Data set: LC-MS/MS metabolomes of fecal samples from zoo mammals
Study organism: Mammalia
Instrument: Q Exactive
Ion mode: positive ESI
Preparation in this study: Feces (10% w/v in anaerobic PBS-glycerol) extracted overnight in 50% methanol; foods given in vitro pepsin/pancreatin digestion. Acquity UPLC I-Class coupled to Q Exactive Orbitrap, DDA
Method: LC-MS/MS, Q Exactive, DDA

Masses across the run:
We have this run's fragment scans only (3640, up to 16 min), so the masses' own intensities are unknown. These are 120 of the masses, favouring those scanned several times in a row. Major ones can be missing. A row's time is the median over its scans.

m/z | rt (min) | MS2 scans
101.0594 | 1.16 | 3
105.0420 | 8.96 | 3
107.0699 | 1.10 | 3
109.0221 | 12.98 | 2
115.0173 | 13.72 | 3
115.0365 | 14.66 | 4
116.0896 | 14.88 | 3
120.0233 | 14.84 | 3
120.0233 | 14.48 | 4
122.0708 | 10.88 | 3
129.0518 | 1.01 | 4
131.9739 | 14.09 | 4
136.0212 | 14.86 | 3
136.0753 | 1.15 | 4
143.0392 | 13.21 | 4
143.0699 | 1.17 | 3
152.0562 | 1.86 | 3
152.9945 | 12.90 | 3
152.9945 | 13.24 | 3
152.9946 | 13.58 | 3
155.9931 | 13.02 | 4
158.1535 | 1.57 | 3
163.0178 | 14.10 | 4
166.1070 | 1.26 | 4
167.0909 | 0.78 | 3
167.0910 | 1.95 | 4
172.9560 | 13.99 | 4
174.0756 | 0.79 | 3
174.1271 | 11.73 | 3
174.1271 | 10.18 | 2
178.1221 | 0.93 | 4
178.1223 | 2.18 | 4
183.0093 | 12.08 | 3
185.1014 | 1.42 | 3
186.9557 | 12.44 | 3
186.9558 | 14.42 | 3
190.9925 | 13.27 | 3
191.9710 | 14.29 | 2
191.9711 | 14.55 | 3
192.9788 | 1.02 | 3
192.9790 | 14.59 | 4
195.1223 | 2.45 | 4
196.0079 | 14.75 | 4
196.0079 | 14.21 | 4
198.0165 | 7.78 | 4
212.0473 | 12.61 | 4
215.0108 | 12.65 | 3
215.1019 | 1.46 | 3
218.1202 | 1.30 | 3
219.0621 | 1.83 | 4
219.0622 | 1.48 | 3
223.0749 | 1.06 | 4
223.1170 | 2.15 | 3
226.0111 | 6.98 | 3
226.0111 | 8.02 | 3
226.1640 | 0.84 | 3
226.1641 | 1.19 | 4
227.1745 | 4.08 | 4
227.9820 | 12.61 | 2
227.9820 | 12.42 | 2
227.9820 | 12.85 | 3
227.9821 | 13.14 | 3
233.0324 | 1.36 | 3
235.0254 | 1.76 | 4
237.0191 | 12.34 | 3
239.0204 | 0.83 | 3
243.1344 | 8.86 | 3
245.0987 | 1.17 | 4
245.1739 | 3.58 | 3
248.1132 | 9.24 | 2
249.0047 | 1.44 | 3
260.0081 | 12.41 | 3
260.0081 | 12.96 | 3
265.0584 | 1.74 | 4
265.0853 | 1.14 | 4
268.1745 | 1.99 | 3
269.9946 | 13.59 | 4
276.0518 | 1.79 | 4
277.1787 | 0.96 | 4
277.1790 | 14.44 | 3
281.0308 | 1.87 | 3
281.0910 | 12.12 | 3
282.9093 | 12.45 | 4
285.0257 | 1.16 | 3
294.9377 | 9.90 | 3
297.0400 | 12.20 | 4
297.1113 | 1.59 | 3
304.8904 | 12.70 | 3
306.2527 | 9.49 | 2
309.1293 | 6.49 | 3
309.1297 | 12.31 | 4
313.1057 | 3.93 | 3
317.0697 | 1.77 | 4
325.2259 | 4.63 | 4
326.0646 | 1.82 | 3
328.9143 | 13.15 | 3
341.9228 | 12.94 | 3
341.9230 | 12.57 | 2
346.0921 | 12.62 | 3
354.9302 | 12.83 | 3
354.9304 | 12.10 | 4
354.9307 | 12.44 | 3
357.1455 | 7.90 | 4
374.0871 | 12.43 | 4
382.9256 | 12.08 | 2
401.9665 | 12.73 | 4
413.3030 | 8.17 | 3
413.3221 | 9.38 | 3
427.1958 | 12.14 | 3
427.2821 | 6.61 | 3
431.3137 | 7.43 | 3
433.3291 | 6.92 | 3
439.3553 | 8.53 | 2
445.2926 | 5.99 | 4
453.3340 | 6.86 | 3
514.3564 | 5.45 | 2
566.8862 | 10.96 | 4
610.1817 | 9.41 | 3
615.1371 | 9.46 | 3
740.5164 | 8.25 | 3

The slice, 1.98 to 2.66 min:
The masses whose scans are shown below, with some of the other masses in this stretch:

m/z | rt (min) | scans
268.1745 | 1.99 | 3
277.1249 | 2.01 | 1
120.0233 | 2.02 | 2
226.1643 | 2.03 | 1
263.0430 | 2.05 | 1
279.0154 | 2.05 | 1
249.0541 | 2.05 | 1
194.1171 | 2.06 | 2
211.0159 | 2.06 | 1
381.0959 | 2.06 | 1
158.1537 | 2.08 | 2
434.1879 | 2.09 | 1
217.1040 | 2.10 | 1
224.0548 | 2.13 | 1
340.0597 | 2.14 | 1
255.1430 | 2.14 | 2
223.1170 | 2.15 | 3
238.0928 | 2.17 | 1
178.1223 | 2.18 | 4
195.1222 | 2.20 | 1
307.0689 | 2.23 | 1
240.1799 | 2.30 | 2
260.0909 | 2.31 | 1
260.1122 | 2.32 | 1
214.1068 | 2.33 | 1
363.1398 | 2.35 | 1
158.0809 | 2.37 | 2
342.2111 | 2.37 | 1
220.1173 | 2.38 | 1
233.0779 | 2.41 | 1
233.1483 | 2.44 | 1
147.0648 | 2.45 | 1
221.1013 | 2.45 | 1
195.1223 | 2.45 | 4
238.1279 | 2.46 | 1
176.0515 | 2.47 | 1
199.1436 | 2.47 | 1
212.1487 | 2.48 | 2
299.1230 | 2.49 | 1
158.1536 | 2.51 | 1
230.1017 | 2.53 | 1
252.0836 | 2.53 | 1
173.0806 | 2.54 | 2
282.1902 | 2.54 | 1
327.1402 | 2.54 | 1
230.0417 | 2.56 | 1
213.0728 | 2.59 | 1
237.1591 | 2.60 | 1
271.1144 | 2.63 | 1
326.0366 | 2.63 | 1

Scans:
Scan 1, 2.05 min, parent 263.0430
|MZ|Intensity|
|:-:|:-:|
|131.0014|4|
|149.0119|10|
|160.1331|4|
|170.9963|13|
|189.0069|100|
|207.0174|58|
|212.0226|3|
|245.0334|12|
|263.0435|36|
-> Losses from the precursor: H2O to 245.0334. Ranked ion formulas (unconfirmed): C6H17O7P2+, score 0.83; C11H13NaO4P+, score 0.12. If right, neutral C6H16O7P2, [M+H]+. Assuming C6H17O7P2+: fragment formulas: 245.0334 C6H15O6P2+, 207.0174 C3H13O6P2+, 189.0069 C3H11O5P2+, 170.9963 C3H9O4P2+, 149.0119 CH11O4P2+.

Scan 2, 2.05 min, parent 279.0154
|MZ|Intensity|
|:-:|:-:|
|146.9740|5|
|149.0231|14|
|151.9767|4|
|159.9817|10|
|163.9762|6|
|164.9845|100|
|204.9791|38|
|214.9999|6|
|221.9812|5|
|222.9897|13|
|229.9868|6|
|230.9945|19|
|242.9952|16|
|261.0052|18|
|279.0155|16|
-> Losses from the precursor: H2O to 261.0052, 2 H2O to 242.9952. Ranked ion formulas (unconfirmed): C12H8ClN2O4+, score 0.47.

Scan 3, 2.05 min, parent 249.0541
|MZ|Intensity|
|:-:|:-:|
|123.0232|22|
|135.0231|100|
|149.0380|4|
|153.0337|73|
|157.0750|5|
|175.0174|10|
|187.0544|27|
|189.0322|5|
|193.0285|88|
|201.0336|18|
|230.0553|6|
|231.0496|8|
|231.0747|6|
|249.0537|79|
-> Likely calcium adduct ion: CaC10H13N2O3+. Estimated probability 0.74.

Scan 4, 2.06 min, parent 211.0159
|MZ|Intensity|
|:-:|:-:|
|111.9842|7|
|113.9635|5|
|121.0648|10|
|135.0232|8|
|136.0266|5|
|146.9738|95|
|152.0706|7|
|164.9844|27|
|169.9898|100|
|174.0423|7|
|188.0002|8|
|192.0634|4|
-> Not annotated.

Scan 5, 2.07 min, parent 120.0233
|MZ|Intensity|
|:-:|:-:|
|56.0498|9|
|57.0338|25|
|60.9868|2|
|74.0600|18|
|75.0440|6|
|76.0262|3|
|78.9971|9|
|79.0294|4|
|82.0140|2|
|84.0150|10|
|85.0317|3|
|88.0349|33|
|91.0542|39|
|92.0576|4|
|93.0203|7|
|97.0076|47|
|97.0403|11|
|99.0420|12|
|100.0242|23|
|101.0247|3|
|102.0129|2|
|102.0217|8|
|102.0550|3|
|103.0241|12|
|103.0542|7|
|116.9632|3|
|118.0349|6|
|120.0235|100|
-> Fragments with one fitting formula: 75.0440 C3H7O2+, 57.0338 C3H5O+, 56.0498 C3H6N+.

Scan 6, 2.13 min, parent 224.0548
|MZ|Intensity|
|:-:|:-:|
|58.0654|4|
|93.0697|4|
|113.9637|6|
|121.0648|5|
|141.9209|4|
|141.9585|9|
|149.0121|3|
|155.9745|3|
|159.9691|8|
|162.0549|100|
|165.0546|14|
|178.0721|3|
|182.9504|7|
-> Tentative composition C10H10NO5+. This spectrum alone may not be enough to confirm it. Estimated probability 0.72.
Peaks: 93.0697 = C7H9+ (loss of C3HNO5); 121.0648 = C8H9O+ (loss of C2HNO4); 162.0549 = C9H8NO2+ (loss of CH2O3); 165.0546 = C9H9O3+ (loss of CHNO2)
Candidates for C10H9NO5 [M+H]+, with the chance of each: 29% 2,3-dihydro-3,5-dihydroxy-2-oxo-3-indoleacetic acid, O=C(O)CC1(O)C(=O)Nc2ccc(O)cc21; 3% 4,6-dihydroxy-2-oxo-1,3-dihydroquinoline-4-carboxylic acid, O=C1CC(O)(C(=O)O)c2cc(O)ccc2N1; 68% something else

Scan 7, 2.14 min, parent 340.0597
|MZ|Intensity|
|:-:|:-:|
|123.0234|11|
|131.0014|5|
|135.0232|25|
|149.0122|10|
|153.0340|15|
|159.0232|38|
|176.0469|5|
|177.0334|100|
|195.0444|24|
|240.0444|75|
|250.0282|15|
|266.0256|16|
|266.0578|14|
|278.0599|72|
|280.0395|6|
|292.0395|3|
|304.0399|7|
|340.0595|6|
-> Ranked ion formulas (unconfirmed): C18H11FNO5+, score 0.55. If right, neutral C18H10FNO5, [M+H]+.

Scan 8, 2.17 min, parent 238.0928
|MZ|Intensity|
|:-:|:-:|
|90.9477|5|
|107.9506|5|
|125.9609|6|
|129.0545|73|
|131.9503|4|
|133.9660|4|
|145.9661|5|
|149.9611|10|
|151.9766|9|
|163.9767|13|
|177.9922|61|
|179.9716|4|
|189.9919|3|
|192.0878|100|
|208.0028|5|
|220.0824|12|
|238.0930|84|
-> Ion C9H12N5O3+, likely [M+H]+ of C9H11N5O3; structure open. Estimated probability 0.75.
Peaks: 129.0545 = C6H9O3+ (loss of C3H3N5); 192.0878 = C8H10N5O+ (loss of CH2O2); 220.0824 = C9H10N5O2+ (loss of H2O); 238.0930 = C9H12N5O3+ (precursor)
Candidates for C9H11N5O3 [M+H]+, with the chance of each: 40% Sepiapterin, CC(O)C(=O)C1=Nc2c([nH]c(N)nc2=O)NC1; 60% something else

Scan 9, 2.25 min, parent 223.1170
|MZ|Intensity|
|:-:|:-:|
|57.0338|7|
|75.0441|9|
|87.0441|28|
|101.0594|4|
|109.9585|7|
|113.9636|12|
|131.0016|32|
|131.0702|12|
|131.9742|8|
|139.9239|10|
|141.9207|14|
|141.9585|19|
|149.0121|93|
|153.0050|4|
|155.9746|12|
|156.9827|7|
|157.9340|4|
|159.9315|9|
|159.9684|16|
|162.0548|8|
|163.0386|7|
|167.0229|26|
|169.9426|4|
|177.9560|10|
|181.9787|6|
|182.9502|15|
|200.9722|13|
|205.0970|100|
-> Fragments with one fitting formula: 131.0702 C6H11O3+, 87.0441 C4H7O2+, 75.0441 C3H7O2+, 57.0338 C3H5O+.

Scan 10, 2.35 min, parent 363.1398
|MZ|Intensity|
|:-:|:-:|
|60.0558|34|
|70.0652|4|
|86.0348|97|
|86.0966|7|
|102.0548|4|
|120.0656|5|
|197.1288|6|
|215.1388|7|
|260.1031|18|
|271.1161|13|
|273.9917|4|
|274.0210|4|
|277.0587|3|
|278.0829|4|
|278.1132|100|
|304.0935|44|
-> Tentative composition C14H28KO8+. Another ion of the same compound would help confirm this.

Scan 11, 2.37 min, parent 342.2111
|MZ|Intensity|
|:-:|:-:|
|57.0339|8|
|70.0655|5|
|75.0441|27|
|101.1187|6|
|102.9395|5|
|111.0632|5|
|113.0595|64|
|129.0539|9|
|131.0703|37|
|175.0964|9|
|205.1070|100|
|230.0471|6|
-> Ion C14H32NO8+, likely [M+NH4]+ of C14H28O8; structure open. Estimated probability 0.82.
Peaks: 57.0339 = C3H5O+; 75.0441 = C3H7O2+; 113.0595 = C6H9O2+; 129.0539 = C6H9O3+; 131.0703 = C6H11O3+; 175.0964 = C8H15O4+

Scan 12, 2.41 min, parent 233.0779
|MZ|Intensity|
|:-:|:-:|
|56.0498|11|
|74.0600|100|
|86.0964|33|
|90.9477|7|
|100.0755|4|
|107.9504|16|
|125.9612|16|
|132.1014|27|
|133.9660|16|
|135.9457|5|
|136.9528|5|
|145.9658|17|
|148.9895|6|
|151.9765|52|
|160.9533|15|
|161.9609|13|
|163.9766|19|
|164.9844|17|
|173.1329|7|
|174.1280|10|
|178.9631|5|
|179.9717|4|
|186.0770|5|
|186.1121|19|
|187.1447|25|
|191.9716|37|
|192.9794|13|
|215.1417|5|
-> Reads as inorganic or metal-containing ion. A better scan would help confirm this. Estimated probability 0.78.

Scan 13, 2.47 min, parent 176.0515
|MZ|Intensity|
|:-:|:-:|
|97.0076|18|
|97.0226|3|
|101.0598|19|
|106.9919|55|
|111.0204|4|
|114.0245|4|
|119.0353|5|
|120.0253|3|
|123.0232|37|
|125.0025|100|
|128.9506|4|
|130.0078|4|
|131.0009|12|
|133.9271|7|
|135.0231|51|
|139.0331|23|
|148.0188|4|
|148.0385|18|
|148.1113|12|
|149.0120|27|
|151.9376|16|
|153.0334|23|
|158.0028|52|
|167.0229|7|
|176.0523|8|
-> Fragments with one fitting formula: 101.0598 C5H9O2+.

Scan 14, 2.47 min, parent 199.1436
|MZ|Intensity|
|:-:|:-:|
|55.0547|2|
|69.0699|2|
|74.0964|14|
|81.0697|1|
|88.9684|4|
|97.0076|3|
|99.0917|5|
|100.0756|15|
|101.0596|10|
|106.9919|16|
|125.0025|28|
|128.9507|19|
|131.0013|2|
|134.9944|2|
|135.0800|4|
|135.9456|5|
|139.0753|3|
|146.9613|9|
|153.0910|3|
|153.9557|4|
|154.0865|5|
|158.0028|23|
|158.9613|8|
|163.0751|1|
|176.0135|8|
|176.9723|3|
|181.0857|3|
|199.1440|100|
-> Composition C10H19N2O2+; not identified further. A better scan would help confirm this.

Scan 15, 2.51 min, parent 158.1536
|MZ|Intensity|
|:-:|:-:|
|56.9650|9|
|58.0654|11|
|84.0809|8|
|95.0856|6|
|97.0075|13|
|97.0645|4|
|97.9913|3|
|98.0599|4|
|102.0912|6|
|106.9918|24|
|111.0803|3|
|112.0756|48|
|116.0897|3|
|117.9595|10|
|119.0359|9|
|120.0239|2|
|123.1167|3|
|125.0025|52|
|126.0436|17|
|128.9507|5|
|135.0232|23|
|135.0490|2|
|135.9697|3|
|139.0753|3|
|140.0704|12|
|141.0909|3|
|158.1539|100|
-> Tentative composition C9H20NO+. May be an in-source fragment. Much of the strong signal is not assigned to this ion.

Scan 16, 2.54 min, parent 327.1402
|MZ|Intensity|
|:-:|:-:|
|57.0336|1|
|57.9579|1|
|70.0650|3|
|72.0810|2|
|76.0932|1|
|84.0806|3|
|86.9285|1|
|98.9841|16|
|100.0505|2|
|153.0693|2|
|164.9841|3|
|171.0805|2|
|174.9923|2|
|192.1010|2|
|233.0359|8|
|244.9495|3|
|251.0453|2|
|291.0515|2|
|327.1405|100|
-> Fragments with one fitting formula: 100.0505 C3H6N3O+, 84.0806 C5H10N+, 72.0810 C4H10N+, 70.0650 C4H8N+, 57.0336 C3H5O+.

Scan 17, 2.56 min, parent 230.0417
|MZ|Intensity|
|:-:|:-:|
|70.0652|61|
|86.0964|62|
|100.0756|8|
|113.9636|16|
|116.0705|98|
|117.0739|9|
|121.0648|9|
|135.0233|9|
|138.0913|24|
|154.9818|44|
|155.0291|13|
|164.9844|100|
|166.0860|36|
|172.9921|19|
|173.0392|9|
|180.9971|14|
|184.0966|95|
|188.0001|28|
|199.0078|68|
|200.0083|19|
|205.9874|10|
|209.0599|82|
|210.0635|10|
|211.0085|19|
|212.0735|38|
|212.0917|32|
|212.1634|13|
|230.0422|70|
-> Tentative composition C10H9NNaO4+. Another ion of the same compound would help confirm this. Much of the strong signal is not assigned to this ion.

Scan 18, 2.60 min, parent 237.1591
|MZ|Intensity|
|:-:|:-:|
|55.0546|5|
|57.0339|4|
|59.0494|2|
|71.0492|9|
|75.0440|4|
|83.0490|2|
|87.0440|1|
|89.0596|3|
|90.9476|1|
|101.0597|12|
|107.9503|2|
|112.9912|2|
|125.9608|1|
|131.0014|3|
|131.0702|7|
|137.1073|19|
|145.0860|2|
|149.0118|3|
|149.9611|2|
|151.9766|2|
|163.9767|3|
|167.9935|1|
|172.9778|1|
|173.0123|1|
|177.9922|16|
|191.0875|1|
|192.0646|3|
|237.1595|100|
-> Tentative composition C13H21N2O2+. Estimated probability 0.53.
Peaks: 55.0546 = C4H7+ (loss of C9H14N2O2); 57.0339 = C3H5O+ (loss of C10H16N2O); 59.0494 = C3H7O+ (loss of C10H14N2O); 71.0492 = C4H7O+ (loss of C9H14N2O); 75.0440 = C3H7O2+ (loss of C10H14N2); 83.0490 = C5H7O+ (loss of C8H14N2O); 87.0440 = C4H7O2+ (loss of C9H14N2); 101.0597 = C5H9O2+ (loss of C8H12N2); 137.1073 = C8H13N2+ (loss of C5H8O2); 237.1595 = C13H21N2O2+ (precursor)

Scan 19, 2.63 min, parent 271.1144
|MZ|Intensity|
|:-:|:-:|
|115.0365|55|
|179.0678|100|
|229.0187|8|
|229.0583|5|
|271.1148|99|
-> Ion C11H20NaO6+, likely [M+Na]+ of C11H20O6; structure open. Estimated probability 0.97.
Peaks: 115.0365 = C3H8NaO3+ (loss of C8H12O3); 179.0678 = C8H12NaO3+ (loss of C3H8O3); 271.1148 = C11H20NaO6+ (precursor)

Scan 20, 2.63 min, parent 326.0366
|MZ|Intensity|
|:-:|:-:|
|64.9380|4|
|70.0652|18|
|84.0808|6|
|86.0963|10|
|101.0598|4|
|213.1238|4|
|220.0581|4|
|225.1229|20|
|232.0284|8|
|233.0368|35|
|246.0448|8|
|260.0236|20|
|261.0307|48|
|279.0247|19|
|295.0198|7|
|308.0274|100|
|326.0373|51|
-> [M+H]+ of C11H11N5O3S2, probably Urothion, CSc1c(C(O)CO)sc2nc3nc(N)[nH]c(=O)c3nc12. Estimated probability 0.74. Likely class: Pteridines and derivatives.
Peaks: 70.0652 = C4H8N+; 101.0598 = C5H9O2+; 232.0284 = C9H6N5OS+ (loss of C2H6O2S); 246.0448 = C10H8N5OS+ (loss of CH4O2S); 260.0236 = C10H6N5O2S+; 261.0307 = C10H7N5O2S+•; 279.0247 = C10H9N5OS2+•; 308.0274 = C11H10N5O2S2+ (loss of H2O); 326.0373 = C11H12N5O3S2+ (precursor)
Candidates for C11H11N5O3S2 [M+H]+, with the chance of each: 74% Urothion, CSc1c(C(O)CO)sc2nc3nc(N)[nH]c(=O)c3nc12; 26% something else

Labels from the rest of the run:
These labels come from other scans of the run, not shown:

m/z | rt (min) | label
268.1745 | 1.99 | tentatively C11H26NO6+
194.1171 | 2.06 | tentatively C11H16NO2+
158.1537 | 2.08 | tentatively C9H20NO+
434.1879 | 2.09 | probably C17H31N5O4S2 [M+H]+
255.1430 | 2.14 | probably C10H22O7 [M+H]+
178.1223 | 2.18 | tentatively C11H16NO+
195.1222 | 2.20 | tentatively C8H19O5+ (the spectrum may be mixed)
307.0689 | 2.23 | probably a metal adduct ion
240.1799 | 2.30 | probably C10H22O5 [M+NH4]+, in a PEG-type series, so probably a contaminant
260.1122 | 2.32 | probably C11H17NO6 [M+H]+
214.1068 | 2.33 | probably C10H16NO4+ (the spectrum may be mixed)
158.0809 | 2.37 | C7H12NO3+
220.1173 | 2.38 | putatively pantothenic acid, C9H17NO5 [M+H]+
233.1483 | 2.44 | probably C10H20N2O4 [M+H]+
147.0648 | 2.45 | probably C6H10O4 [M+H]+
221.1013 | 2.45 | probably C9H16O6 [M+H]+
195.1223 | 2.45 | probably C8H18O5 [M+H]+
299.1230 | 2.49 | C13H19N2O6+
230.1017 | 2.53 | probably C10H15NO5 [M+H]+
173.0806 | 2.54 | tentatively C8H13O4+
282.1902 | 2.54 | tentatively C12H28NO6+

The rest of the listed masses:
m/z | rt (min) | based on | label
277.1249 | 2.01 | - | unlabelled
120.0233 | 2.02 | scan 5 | unlabelled
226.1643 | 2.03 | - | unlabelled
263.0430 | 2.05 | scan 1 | unlabelled
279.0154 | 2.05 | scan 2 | unlabelled
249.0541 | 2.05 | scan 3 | probably a calcium adduct ion
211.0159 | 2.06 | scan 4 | unlabelled
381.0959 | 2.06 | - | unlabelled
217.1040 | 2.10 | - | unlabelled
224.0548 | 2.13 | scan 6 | tentatively C10H10NO5+
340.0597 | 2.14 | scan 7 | unlabelled
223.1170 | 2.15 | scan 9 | unlabelled
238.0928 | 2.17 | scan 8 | probably C9H11N5O3 [M+H]+
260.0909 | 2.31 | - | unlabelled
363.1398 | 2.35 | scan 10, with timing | probably [M+K]+ of the molecule that gives 342.2111 (C14H28O8)
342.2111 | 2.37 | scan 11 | probably C14H28O8 [M+NH4]+
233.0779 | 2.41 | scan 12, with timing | probably [M+K]+ of the molecule that gives 195.1223 (C8H18O5)
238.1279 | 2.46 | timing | probably [M+NH4]+ of the molecule that gives 221.1013 (C9H16O6)
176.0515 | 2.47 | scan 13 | unlabelled
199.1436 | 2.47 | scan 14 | probably C10H19N2O2+
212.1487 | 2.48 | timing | probably [M+NH4]+ of the molecule that gives 195.1223 (C8H18O5)
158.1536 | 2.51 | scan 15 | tentatively C9H20NO+ (the spectrum may be mixed)
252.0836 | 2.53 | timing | probably [M+Na]+ of the molecule that gives 230.1017 (C10H15NO5)
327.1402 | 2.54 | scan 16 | unlabelled
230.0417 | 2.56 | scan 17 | tentatively C10H9NNaO4+ (the spectrum may be mixed)
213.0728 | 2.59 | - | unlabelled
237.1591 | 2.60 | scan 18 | tentatively C13H21N2O2+
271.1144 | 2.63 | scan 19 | probably C11H20O6 [M+Na]+
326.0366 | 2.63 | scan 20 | likely Urothion, C11H11N5O3S2 [M+H]+

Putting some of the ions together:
- At 2.37 min, 2 masses probably come from one molecule, C14H28O8: 342.2111 [M+NH4]+ and 363.1398 [M+K]+.
- At 2.45 min, 2 masses probably come from one molecule, C9H16O6: 221.1013 [M+H]+ and 238.1279 [M+NH4]+.
- At 2.45 min, 3 masses probably come from one molecule, C8H18O5: 195.1223 [M+H]+, 212.1487 [M+NH4]+ and 233.0779 [M+K]+.
- At 2.53 min, 2 masses probably come from one molecule, C10H15NO5: 230.1017 [M+H]+ and 252.0836 [M+Na]+.